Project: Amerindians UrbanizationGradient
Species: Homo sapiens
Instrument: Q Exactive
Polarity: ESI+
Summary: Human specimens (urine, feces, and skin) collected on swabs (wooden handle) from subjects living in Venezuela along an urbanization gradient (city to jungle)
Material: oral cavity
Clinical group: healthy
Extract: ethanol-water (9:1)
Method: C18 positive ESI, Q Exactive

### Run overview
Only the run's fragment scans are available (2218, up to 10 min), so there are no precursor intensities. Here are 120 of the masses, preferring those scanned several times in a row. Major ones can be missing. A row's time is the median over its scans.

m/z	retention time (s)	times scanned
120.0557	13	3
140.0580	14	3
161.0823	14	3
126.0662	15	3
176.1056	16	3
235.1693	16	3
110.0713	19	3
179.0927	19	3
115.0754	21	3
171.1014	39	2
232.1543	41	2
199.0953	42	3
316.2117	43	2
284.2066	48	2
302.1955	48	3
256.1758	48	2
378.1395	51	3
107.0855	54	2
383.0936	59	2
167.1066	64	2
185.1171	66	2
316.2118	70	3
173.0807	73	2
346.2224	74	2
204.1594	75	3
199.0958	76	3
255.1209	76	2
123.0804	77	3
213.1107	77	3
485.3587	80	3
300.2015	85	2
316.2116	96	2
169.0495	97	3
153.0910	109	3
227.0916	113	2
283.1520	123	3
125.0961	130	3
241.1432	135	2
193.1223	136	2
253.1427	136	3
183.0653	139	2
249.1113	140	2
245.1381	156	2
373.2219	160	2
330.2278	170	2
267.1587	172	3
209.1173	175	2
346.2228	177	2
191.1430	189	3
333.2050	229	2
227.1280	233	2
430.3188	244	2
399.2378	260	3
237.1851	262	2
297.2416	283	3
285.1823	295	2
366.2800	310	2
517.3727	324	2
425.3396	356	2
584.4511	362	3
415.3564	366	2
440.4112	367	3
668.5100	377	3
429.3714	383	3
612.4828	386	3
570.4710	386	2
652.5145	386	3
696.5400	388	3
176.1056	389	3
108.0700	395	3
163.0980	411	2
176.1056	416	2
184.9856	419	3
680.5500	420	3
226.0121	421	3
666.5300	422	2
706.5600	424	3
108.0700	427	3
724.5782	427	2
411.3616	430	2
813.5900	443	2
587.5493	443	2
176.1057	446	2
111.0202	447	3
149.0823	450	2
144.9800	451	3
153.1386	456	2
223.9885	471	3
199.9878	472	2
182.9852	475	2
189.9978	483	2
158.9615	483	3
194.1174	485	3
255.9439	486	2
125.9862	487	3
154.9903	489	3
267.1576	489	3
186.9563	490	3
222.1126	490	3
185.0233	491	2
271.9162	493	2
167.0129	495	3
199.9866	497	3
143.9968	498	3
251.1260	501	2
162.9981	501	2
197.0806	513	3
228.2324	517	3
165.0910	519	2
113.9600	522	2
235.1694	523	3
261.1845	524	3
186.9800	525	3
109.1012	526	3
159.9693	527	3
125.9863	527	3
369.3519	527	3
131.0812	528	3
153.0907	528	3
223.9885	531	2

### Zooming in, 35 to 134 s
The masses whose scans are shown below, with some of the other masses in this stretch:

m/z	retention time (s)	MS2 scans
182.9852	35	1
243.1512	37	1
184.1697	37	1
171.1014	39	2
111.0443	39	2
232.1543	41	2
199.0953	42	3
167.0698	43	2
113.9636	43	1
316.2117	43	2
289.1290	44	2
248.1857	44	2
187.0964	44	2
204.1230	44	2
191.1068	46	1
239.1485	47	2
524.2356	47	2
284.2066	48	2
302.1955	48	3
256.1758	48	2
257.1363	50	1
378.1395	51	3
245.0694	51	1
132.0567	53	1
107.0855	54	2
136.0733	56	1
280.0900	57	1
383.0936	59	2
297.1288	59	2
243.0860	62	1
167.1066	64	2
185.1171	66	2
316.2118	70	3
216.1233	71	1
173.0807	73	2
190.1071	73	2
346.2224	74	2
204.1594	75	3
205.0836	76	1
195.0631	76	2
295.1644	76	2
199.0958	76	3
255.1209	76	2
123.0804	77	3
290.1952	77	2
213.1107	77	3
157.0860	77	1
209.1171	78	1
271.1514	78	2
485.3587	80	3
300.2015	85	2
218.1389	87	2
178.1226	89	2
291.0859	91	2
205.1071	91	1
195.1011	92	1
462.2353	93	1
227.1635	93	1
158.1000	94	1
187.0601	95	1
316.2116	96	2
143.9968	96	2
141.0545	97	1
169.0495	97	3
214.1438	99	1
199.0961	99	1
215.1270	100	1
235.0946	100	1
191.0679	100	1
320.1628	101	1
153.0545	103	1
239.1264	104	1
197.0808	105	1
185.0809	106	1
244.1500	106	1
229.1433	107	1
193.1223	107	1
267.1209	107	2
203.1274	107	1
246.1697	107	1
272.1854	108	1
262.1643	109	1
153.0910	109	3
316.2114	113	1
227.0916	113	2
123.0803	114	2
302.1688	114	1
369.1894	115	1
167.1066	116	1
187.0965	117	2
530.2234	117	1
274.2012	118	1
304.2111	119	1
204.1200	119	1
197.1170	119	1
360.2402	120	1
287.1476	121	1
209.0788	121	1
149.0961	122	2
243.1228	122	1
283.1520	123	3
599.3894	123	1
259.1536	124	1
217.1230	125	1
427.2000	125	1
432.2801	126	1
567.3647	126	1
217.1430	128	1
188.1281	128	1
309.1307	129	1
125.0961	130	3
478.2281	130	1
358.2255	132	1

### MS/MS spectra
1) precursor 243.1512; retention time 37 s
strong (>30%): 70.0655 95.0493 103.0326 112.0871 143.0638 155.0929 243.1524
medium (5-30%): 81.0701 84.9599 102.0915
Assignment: Small ions: 102.0915 C5H12NO+, 95.0493 C6H7O+, 81.0701 C6H9+, 70.0655 C4H8N+. No confident formula. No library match.

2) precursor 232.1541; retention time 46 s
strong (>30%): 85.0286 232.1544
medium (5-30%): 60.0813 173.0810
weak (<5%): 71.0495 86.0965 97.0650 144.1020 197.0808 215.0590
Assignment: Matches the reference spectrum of CAR 4:0: C11H22NO4, ion [M]+. Compound class: acylcarnitine.
Annotated peaks:
m/z 60.0813 C3H10N+
m/z 71.0495 C4H7O+
m/z 85.0286 C4H5O2+
m/z 144.1020 C7H14NO2+
m/z 173.0810 C8H13O4+
m/z 232.1544 C11H22NO4+ precursor

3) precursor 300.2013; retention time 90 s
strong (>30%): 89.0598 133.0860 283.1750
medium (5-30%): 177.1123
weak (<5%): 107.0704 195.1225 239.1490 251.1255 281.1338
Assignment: Best structure, with high confidence: Hexaethylene glycol, OCCOCCOCCOCCOCCOCCO (C12H26O7, [M+NH4]+). Class: Organooxygen compounds.
Annotated peaks:
m/z 89.0598 C4H9O2+
m/z 283.1750 C12H27O7+
Structure candidates for C12H26O7 [M+NH4]+, most likely first:
Hexaethylene glycol, OCCOCCOCCOCCOCCOCCO: 0.94
other: 0.06

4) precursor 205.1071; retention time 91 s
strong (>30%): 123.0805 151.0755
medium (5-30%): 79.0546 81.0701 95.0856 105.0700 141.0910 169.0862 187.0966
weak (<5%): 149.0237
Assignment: Level 3: related to the [M+H]+ ion of Hydroxysebacic acid, O=C(O)CCCCCCC(O)CC(=O)O, with -CH2 (-14.0157 Da). Formula C9H16O5, [M+H]+. The formula is firmer than the structure.
Annotated peaks:
m/z 79.0546 C6H7+
m/z 81.0701 C6H9+
m/z 95.0856 C7H11+
m/z 105.0700 C8H9+
m/z 141.0910 C8H13O2+
m/z 151.0755 C9H11O2+
m/z 169.0862 C9H13O3+
m/z 187.0966 C9H15O4+

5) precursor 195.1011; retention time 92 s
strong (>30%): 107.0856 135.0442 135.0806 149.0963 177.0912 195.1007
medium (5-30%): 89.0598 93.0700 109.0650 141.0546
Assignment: The ion is best explained as C11H15O3+.
Annotated peaks:
m/z 93.0700 C7H9+
m/z 107.0856 C8H11+
m/z 109.0650 C7H9O+
m/z 135.0442 C8H7O2+
m/z 141.0546 C7H9O3+
m/z 149.0963 C10H13O+
m/z 177.0912 C11H13O2+
m/z 195.1007 C11H15O3+ precursor

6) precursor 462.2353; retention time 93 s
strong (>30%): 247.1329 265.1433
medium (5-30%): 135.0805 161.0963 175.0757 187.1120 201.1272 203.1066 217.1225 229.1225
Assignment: Ion C21H36NO10+, likely [M+NH4]+ of C21H32O10; structure open. Class: Prenol lipids.
Annotated peaks:
m/z 161.0963 C11H13O+
m/z 175.0757 C11H11O2+
m/z 187.1120 C13H15O+
m/z 201.1272 C14H17O+
m/z 203.1066 C13H15O2+
m/z 217.1225 C14H17O2+
m/z 229.1225 C15H17O2+
m/z 247.1329 C15H19O3+
m/z 265.1433 C15H21O4+
Structure candidates for C21H32O10 [M+NH4]+, most likely first:
dihydrophaseic acid 4-O-glucoside, CC(C=CC1(O)C2(C)COC1(C)CC(OC1OC(CO)C(O)C(O)C1O)C2)=CC(=O)O: 0.28
CC1C2(OC3OC(CO)C(O)C(O)C3O)CC34CC(=O)OC3(CC(O)C4C)C1(C)CO2: 0.05
other: 0.67

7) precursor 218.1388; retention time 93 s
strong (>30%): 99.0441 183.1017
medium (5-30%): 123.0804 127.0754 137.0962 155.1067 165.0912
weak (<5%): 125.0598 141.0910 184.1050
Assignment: Ion C10H20NO4+, likely [M+NH4]+ of C10H16O4; structure open.
Annotated peaks:
m/z 99.0441 C5H7O2+
m/z 125.0598 C7H9O2+
m/z 127.0754 C7H11O2+
m/z 137.0962 C9H13O+
m/z 141.0910 C8H13O2+
m/z 155.1067 C9H15O2+
m/z 165.0912 C10H13O2+
m/z 183.1017 C10H15O3+
Structure candidates for C10H16O4 [M+NH4]+, most likely first:
6,9-dioxo-decanoic acid, CC(=O)CCC(=O)CCCCC(=O)O: 0.18
other: 0.82

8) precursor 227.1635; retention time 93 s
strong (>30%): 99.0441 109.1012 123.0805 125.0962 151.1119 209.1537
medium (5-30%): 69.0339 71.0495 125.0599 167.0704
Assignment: Ion C13H23O3+, likely [M+H]+ of C13H22O3; structure open.
Annotated peaks:
m/z 69.0339 C4H5O+
m/z 71.0495 C4H7O+
m/z 99.0441 C5H7O2+
m/z 109.1012 C8H13+
m/z 125.0599 C7H9O2+
m/z 151.1119 C10H15O+
m/z 209.1537 C13H21O2+

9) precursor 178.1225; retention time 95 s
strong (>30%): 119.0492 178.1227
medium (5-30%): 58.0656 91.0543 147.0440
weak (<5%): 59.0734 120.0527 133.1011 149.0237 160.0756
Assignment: The ion is C11H16NO+.
Annotated peaks:
m/z 58.0656 C3H8N+
m/z 91.0543 C7H7+
m/z 119.0492 C8H7O+
m/z 178.1227 C11H16NO+ precursor
Structure candidates for C11H16NO [M]+, most likely first:
(2-formylphenyl)methyl-trimethylazanium, C[N+](C)(C)Cc1ccccc1C=O: 0.16
trimethyl(phenacyl)azanium, C[N+](C)(C)CC(=O)c1ccccc1: 0.09
(3-formylphenyl)methyl-trimethylazanium, C[N+](C)(C)Cc1cccc(C=O)c1: 0.06
other: 0.69

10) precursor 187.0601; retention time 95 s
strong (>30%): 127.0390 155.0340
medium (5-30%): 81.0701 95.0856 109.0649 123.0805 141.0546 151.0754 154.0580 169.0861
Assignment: Ion C8H11O5+, likely [M+H]+ of C8H10O5; structure open.
Annotated peaks:
m/z 81.0701 C6H9+
m/z 109.0649 C7H9O+
m/z 127.0390 C6H7O3+
m/z 141.0546 C7H9O3+
m/z 155.0340 C7H7O4+
Structure candidates for C8H10O5 [M+H]+, most likely first:
methyl 2-(3-methoxy-5-oxo-2H-furan-2-yl)acetate, COC(=O)CC1OC(=O)C=C1OC: 0.18
other: 0.82

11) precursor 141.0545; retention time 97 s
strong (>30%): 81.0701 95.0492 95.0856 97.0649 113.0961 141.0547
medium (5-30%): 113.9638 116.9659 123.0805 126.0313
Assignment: Ion C7H9O3+, likely [M+H]+ of C7H8O3; structure open.
Annotated peaks:
m/z 95.0492 C6H7O+
m/z 97.0649 C6H9O+
m/z 126.0313 C6H6O3+•
m/z 141.0547 C7H9O3+ precursor

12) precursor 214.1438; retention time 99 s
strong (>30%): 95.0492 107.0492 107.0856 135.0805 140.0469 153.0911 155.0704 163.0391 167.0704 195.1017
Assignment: Ion C11H20NO3+, likely [M+NH4]+ of C11H16O3; structure open.
Annotated peaks:
m/z 95.0492 C6H7O+
m/z 107.0492 C7H7O+
m/z 107.0856 C8H11+
m/z 140.0469 C7H8O3+•
m/z 153.0911 C9H13O2+
m/z 155.0704 C8H11O3+

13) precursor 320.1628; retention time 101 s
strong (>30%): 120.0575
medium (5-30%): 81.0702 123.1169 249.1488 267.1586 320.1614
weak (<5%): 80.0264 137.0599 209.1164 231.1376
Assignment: Small ions: 123.1169 C9H15+, 81.0702 C6H9+. No confident formula. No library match.

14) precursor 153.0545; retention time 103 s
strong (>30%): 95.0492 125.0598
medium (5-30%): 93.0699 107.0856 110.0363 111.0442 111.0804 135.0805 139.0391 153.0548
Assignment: The ion is C8H9O3+. May be an in-source fragment.
Annotated peaks:
m/z 95.0492 C6H7O+
m/z 111.0442 C6H7O2+
m/z 125.0598 C7H9O2+
m/z 139.0391 C7H7O3+
m/z 153.0548 C8H9O3+ precursor

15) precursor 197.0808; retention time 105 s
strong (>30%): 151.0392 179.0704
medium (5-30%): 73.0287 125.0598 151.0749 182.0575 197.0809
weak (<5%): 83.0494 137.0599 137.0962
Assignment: The ion is C10H13O4+. Class: Organooxygen compounds.
Annotated peaks:
m/z 73.0287 C3H5O2+
m/z 125.0598 C7H9O2+
m/z 151.0392 C8H7O3+
m/z 151.0749 C9H11O2+
m/z 179.0704 C10H11O3+
m/z 197.0809 C10H13O4+ precursor

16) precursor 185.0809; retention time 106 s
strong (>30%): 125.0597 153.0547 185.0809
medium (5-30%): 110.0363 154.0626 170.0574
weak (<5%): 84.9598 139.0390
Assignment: [M+H]+ of 3,4,5-Trimethoxyphenol (C9H12O4); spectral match. COc1cc(O)cc(OC)c1OC. Belongs to Phenols.
Annotated peaks:
m/z 125.0597 C7H9O2+
m/z 139.0390 C7H7O3+
m/z 153.0547 C8H9O3+
m/z 154.0626 C8H10O3+•
m/z 185.0809 C9H13O4+ precursor

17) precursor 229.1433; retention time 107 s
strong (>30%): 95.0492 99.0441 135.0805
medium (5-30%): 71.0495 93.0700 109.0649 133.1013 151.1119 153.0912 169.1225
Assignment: Ion C12H21O4+, likely [M+H]+ of C12H20O4; structure open.
Annotated peaks:
m/z 71.0495 C4H7O+
m/z 93.0700 C7H9+
m/z 95.0492 C6H7O+
m/z 99.0441 C5H7O2+
m/z 109.0649 C7H9O+
m/z 151.1119 C10H15O+
m/z 153.0912 C9H13O2+
m/z 169.1225 C10H17O2+

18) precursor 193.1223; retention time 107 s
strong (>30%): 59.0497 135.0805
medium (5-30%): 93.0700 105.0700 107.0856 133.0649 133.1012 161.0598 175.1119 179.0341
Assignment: Elutes with scan 17, and together they fit one molecule, C12H20O4, as [M+H]+ there and [M+H-2H2O]+ here. So this ion is probably C12H17O2+.
Annotated peaks:
m/z 59.0497 C3H7O+
m/z 93.0700 C7H9+
m/z 105.0700 C8H9+
m/z 107.0856 C8H11+
m/z 133.0649 C9H9O+
m/z 175.1119 C12H15O+

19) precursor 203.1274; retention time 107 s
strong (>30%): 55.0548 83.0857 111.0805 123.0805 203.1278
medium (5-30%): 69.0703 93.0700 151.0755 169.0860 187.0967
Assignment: The ion is C10H19O4+.
Annotated peaks:
m/z 55.0548 C4H7+
m/z 69.0703 C5H9+
m/z 83.0857 C6H11+
m/z 93.0700 C7H9+
m/z 111.0805 C7H11O+
m/z 151.0755 C9H11O2+
m/z 169.0860 C9H13O3+
m/z 187.0967 C9H15O4+
m/z 203.1278 C10H19O4+ precursor

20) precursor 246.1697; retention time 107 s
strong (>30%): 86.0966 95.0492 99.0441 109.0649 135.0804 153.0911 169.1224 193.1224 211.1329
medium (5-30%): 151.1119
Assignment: Elutes with scan 17, and the two masses fit one molecule, C12H20O4, as [M+H]+ there and [M+NH4]+ here. So this ion is probably C12H24NO4+.
Annotated peaks:
m/z 95.0492 C6H7O+
m/z 99.0441 C5H7O2+
m/z 109.0649 C7H9O+
m/z 151.1119 C10H15O+
m/z 153.0911 C9H13O2+
m/z 169.1224 C10H17O2+
m/z 193.1224 C12H17O2+
m/z 211.1329 C12H19O3+

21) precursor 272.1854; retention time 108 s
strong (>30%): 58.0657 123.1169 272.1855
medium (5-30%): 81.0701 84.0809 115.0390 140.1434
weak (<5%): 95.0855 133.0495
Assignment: The ion is C14H26NO4+. Class: Fatty Acyls.
Annotated peaks:
m/z 58.0657 C3H8N+
m/z 81.0701 C6H9+
m/z 84.0809 C5H10N+
m/z 115.0390 C5H7O3+
m/z 123.1169 C9H15+
m/z 140.1434 C9H18N+
m/z 272.1855 C14H26NO4+ precursor

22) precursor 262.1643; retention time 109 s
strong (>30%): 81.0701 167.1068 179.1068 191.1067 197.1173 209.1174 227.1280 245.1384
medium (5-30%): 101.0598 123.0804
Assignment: The ion is C12H24NO5+.
Annotated peaks:
m/z 81.0701 C6H9+
m/z 101.0598 C5H9O2+
m/z 167.1068 C10H15O2+
m/z 179.1068 C11H15O2+
m/z 191.1067 C12H15O2+
m/z 197.1173 C11H17O3+
m/z 209.1174 C12H17O3+
m/z 227.1280 C12H19O4+
m/z 245.1384 C12H21O5+

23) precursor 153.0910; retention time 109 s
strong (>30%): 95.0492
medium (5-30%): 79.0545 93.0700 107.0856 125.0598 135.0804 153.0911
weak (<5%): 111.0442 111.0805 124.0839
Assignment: The ion is C9H13O2+.
Annotated peaks:
m/z 79.0545 C6H7+
m/z 93.0700 C7H9+
m/z 95.0492 C6H7O+
m/z 107.0856 C8H11+
m/z 111.0442 C6H7O2+
m/z 111.0805 C7H11O+
m/z 125.0598 C7H9O2+
m/z 153.0911 C9H13O2+ precursor

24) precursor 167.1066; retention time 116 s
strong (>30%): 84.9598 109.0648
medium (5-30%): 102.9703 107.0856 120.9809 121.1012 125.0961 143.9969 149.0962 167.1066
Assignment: Ion C10H15O2+, likely [M+H]+ of C10H14O2; structure open. Much of the strong signal is not assigned to this ion.

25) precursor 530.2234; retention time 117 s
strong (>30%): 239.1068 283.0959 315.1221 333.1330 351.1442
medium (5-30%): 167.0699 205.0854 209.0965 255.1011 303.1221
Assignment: Tentative composition C24H36NO12+.
Annotated peaks:
m/z 167.0699 C9H11O3+
m/z 205.0854 C12H13O3+
m/z 209.0965 C15H13O+
m/z 239.1068 C16H15O2+
m/z 255.1011 C16H15O3+
m/z 283.0959 C17H15O4+
m/z 303.1221 C17H19O5+
m/z 333.1330 C18H21O6+
m/z 351.1442 C18H23O7+

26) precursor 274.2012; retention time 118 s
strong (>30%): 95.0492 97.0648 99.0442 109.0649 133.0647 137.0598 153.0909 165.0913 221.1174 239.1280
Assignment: The ion is C14H28NO4+.
Annotated peaks:
m/z 95.0492 C6H7O+
m/z 97.0648 C6H9O+
m/z 99.0442 C5H7O2+
m/z 109.0649 C7H9O+
m/z 133.0647 C9H9O+
m/z 137.0598 C8H9O2+

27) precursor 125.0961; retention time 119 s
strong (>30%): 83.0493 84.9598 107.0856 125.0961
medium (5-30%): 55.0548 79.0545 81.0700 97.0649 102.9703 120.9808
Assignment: Ion C8H13O+, likely [M+H]+ of C8H12O; structure open.

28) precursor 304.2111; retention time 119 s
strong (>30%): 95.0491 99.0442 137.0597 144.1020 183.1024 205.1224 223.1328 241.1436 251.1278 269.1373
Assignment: A weak lead: CAR 8:0;O, C15H29NO5, [M+H]+. A better scan would help confirm this.
Annotated peaks:
m/z 95.0491 C6H7O+
m/z 99.0442 C5H7O2+
m/z 137.0597 C8H9O2+
m/z 144.1020 C7H14NO2+
m/z 205.1224 C13H17O2+
m/z 223.1328 C13H19O3+
m/z 241.1436 C13H21O4+

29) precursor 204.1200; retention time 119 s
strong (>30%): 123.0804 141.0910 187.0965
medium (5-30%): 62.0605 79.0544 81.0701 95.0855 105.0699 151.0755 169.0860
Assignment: Small ions: 62.0605 C2H8NO+. No confident formula. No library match.

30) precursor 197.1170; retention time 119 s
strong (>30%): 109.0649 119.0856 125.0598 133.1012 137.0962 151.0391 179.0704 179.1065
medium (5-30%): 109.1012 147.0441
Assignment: The ion is C11H17O3+.
Annotated peaks:
m/z 109.0649 C7H9O+
m/z 109.1012 C8H13+
m/z 119.0856 C9H11+
m/z 125.0598 C7H9O2+
m/z 137.0962 C9H13O+
m/z 179.1065 C11H15O2+

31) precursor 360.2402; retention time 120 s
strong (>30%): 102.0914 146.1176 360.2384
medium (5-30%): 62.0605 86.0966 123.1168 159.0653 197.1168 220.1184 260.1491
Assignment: Tentative composition C18H34NO6+. A better scan would help confirm this.
Annotated peaks:
m/z 62.0605 C2H8NO+
m/z 86.0966 C5H12N+
m/z 102.0914 C5H12NO+
m/z 123.1168 C9H15+
m/z 146.1176 C7H16NO2+
m/z 159.0653 C7H11O4+
m/z 197.1168 C11H17O3+
m/z 220.1184 C9H18NO5+
m/z 260.1491 C12H22NO5+
m/z 360.2384 C18H34NO6+ precursor

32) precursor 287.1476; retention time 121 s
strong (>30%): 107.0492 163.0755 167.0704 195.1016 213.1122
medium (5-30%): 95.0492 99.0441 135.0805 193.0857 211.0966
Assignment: Ion C14H23O6+, likely [M+H]+ of C14H22O6; structure open.
Annotated peaks:
m/z 95.0492 C6H7O+
m/z 99.0441 C5H7O2+
m/z 107.0492 C7H7O+
m/z 167.0704 C9H11O3+
m/z 193.0857 C11H13O3+
m/z 195.1016 C11H15O3+
m/z 211.0966 C11H15O4+
m/z 213.1122 C11H17O4+
Structure candidates for C14H22O6 [M+H]+, most likely first:
COc1cc(CCCO)cc(OC)c1OC(CO)CO: 0.14
other: 0.86

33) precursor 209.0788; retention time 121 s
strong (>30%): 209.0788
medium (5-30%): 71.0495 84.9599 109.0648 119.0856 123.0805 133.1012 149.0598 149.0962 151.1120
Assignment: Tentative composition C9H14NaO4+. This spectrum alone may not be enough to confirm it.
Annotated peaks:
m/z 71.0495 C4H7O+
m/z 109.0648 C7H9O+
m/z 149.0598 C9H9O2+
m/z 209.0788 C9H14NaO4+ precursor

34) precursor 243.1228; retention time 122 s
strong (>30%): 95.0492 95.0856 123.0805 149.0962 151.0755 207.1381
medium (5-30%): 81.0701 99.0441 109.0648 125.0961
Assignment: Ion C12H19O5+, likely [M+H]+ of C12H18O5; structure open.
Annotated peaks:
m/z 81.0701 C6H9+
m/z 95.0492 C6H7O+
m/z 95.0856 C7H11+
m/z 99.0441 C5H7O2+
m/z 109.0648 C7H9O+
m/z 149.0962 C10H13O+
m/z 151.0755 C9H11O2+

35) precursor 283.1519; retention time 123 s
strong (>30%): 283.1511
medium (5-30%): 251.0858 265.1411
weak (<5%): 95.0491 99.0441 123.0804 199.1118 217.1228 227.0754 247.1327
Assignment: Tentative composition C13H24NaO5+. A better scan would help confirm this.
Annotated peaks:
m/z 95.0491 C6H7O+
m/z 99.0441 C5H7O2+
m/z 265.1411 C13H22NaO4+
m/z 283.1511 C13H24NaO5+ precursor

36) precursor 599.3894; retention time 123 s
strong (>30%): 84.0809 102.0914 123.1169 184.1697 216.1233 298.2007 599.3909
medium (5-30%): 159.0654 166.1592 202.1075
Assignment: Tentative composition C31H55N2O9+.
Annotated peaks:
m/z 84.0809 C5H10N+
m/z 102.0914 C5H12NO+
m/z 123.1169 C9H15+
m/z 159.0654 C7H11O4+
m/z 166.1592 C11H20N+
m/z 184.1697 C11H22NO+
m/z 202.1075 C9H16NO4+
m/z 216.1233 C10H18NO4+
m/z 298.2007 C16H28NO4+
m/z 599.3909 C31H55N2O9+ precursor

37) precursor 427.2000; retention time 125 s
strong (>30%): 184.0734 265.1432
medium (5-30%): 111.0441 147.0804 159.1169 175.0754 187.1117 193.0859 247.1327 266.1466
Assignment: Likely calcium adduct ion: CaC18H33N3O6+.

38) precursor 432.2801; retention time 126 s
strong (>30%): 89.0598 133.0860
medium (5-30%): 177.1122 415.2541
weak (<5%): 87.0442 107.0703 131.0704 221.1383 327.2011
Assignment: Likely Nonaethylene glycol, OCCOCCOCCOCCOCCOCCOCCOCCOCCO (C18H38O10, [M+NH4]+). Class: Organooxygen compounds.
Annotated peaks:
m/z 87.0442 C4H7O2+
m/z 89.0598 C4H9O2+
m/z 177.1122 C8H17O4+
m/z 415.2541 C18H39O10+
Structure candidates for C18H38O10 [M+NH4]+, most likely first:
Nonaethylene glycol, OCCOCCOCCOCCOCCOCCOCCOCCOCCO: 0.88
other: 0.12

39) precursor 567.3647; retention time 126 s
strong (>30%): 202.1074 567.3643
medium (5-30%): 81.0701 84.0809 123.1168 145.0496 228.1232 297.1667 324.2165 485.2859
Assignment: Ion C30H51N2O8+, likely [M+H]+ of C30H50N2O8; structure open.
Annotated peaks:
m/z 81.0701 C6H9+
m/z 84.0809 C5H10N+
m/z 123.1168 C9H15+
m/z 145.0496 C6H9O4+
m/z 202.1074 C9H16NO4+
m/z 228.1232 C11H18NO4+
m/z 297.1667 C11H25N2O7+
m/z 324.2165 C18H30NO4+
m/z 485.2859 C24H41N2O8+
m/z 567.3643 C30H51N2O8+ precursor

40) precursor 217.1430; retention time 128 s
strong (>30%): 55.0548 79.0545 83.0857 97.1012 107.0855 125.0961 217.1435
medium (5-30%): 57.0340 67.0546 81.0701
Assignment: A weak lead: MG 8:1, C11H20O4, [M+H]+.
Annotated peaks:
m/z 55.0548 C4H7+
m/z 57.0340 C3H5O+
m/z 67.0546 C5H7+
m/z 79.0545 C6H7+
m/z 81.0701 C6H9+
m/z 83.0857 C6H11+
m/z 97.1012 C7H13+
m/z 107.0855 C8H11+
m/z 217.1435 C11H21O4+ precursor

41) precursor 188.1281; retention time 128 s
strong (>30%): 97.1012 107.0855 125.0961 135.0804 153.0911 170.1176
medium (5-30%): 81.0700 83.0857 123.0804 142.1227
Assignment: [M+H]+ of C9H17NO3; best candidate, uncertain: 9-amino-9-oxononanoic acid, NC(=O)CCCCCCCC(=O)O. Class: Fatty Acyls.
Annotated peaks:
m/z 81.0700 C6H9+
m/z 83.0857 C6H11+
m/z 97.1012 C7H13+
m/z 107.0855 C8H11+
m/z 142.1227 C8H16NO+
m/z 153.0911 C9H13O2+
m/z 170.1176 C9H16NO2+
Structure candidates for C9H17NO3 [M+H]+, most likely first:
9-amino-9-oxononanoic acid, NC(=O)CCCCCCCC(=O)O: 0.50
8-amino-7-oxononanoic acid, CC(N)C(=O)CCCCCC(=O)O: 0.07
8-amino-2-methyl-8-oxooctanoic acid, CC(CCCCCC(N)=O)C(=O)O: 0.05
other: 0.38

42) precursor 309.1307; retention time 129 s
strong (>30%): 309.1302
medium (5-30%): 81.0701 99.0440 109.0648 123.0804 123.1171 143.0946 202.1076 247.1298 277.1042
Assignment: Mass differences fit CH4O to 277.1042. Small ions: 123.1171 C9H15+, 81.0701 C6H9+. No confident formula. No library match.

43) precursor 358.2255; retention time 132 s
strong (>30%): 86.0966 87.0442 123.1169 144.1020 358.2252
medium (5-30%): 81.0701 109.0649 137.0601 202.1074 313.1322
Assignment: Small ions: 144.1020 C7H14NO2+, 123.1169 C9H15+, 109.0649 C7H9O+, 87.0442 C4H7O2+, 86.0966 C5H12N+, 81.0701 C6H9+. No confident formula. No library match.

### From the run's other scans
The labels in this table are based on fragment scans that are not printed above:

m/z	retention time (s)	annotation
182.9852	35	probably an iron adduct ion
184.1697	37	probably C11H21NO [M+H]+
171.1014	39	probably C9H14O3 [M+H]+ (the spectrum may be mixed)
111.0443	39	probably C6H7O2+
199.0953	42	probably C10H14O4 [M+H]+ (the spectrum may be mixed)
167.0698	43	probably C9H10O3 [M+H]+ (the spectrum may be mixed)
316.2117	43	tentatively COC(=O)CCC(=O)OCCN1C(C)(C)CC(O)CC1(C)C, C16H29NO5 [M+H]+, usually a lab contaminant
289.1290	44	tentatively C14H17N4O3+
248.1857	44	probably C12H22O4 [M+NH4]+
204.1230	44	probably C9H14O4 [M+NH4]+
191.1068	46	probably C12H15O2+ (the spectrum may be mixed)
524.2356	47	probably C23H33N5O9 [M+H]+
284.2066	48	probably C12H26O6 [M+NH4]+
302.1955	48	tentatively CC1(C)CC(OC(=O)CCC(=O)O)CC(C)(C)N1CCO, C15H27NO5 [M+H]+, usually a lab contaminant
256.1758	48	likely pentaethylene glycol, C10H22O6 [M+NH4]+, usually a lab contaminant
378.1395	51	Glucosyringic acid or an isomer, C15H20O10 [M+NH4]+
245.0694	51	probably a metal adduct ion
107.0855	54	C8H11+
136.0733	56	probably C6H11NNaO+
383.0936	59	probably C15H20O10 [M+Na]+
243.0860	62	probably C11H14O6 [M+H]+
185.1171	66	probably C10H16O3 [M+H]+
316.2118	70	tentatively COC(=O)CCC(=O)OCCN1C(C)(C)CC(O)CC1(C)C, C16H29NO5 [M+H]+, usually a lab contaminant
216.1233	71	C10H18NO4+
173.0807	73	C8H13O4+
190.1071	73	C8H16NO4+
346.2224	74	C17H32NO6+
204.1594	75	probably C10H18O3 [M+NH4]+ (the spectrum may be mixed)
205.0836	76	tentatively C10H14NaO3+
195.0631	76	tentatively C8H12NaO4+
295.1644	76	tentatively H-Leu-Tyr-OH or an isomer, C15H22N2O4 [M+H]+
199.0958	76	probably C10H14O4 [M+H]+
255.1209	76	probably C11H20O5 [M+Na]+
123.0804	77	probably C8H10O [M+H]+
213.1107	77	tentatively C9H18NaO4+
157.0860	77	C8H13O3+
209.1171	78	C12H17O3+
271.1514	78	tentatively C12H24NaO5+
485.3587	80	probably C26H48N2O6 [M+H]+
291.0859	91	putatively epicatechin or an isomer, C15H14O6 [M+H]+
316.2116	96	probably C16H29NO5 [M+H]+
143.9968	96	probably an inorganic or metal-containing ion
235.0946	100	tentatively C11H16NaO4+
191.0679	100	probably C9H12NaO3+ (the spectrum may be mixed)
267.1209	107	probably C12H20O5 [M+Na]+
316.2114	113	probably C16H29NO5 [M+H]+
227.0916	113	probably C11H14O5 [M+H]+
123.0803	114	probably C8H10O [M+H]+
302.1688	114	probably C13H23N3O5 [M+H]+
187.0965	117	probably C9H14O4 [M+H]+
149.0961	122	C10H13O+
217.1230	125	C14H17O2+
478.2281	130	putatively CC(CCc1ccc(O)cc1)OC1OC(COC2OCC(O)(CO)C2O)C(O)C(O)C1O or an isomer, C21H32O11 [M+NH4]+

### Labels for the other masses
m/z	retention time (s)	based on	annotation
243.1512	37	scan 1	unassigned
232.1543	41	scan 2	putatively CAR 4:0, C11H22NO4 [M]+
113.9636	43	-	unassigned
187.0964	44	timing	probably [M+H]+ of the molecule that gives 204.1230 (C9H14O4)
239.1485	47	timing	probably [M+H]+ of the molecule that gives 256.1758 (likely pentaethylene glycol), usually a lab contaminant
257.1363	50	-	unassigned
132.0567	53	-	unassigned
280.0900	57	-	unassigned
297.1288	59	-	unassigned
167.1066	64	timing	probably [M+H-H2O]+ of the molecule that gives 185.1171 (C10H16O3)
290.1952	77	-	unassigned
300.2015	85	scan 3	Hexaethylene glycol, C12H26O7 [M+NH4]+, usually a lab contaminant
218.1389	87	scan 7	probably C10H16O4 [M+NH4]+
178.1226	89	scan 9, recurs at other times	C11H16NO+ (perhaps background, or a peak's tail)
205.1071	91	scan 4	probably C9H16O5 [M+H]+
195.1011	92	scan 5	C11H15O3+
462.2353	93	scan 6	probably C21H32O10 [M+NH4]+
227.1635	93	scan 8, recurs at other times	probably C13H22O3 [M+H]+ (perhaps background, or a peak's tail)
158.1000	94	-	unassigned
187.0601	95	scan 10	probably C8H10O5 [M+H]+
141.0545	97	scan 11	probably C7H8O3 [M+H]+
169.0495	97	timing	probably [M+H-H2O]+ of the molecule that gives 187.0601 (C8H10O5)
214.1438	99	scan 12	probably C11H16O3 [M+NH4]+
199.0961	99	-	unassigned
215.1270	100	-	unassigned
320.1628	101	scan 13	unassigned
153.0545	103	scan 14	C8H9O3+
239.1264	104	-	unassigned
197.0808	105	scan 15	C10H13O4+
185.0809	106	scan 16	putatively 3,4,5-Trimethoxyphenol, C9H12O4 [M+H]+
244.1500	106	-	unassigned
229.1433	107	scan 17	probably C12H20O4 [M+H]+
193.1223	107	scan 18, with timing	probably [M+H-2H2O]+ of the molecule that gives 229.1433 (C12H20O4)
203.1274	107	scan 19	C10H19O4+
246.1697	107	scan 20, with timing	probably [M+NH4]+ of the molecule that gives 229.1433 (C12H20O4)
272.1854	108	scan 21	C14H26NO4+
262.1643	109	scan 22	C12H24NO5+
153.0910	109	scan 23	C9H13O2+
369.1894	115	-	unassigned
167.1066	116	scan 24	probably C10H14O2 [M+H]+ (the spectrum may be mixed)
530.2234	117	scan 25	tentatively C24H36NO12+
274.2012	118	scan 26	C14H28NO4+
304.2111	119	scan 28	tentatively CAR 8:0;O, C15H29NO5 [M+H]+
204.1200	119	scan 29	unassigned
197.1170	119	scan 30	C11H17O3+
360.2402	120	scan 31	tentatively C18H34NO6+
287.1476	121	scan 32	probably C14H22O6 [M+H]+
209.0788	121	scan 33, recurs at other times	tentatively C9H14NaO4+ (perhaps background, or a peak's tail)
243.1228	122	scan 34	probably C12H18O5 [M+H]+
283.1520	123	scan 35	tentatively C13H24NaO5+
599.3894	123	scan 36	tentatively C31H55N2O9+
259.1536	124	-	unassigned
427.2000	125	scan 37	probably a calcium adduct ion
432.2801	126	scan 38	likely Nonaethylene glycol, C18H38O10 [M+NH4]+, usually a lab contaminant
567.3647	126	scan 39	probably C30H50N2O8 [M+H]+
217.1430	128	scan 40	tentatively MG 8:1, C11H20O4 [M+H]+
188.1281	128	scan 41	tentatively 9-amino-9-oxononanoic acid, C9H17NO3 [M+H]+
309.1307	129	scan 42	unassigned
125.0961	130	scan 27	probably C8H12O [M+H]+
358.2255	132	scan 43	unassigned

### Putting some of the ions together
- At 44 s, 2 masses probably come from one molecule, C9H14O4: 204.1230 [M+NH4]+ and 187.0964 [M+H]+.
- At 48 s, 2 masses probably come from one molecule, likely pentaethylene glycol (C10H22O6), usually a lab contaminant: 256.1758 [M+NH4]+ and 239.1485 [M+H]+.
- At 66 s, 2 masses probably come from one molecule, C10H16O3: 185.1171 [M+H]+ and 167.1066 [M+H-H2O]+.
- At 95 s, 2 masses probably come from one molecule, C8H10O5: 187.0601 [M+H]+ and 169.0495 [M+H-H2O]+.
- At 107 s, 3 masses probably come from one molecule, C12H20O4: 229.1433 [M+H]+, 246.1697 [M+NH4]+ and 193.1223 [M+H-2H2O]+.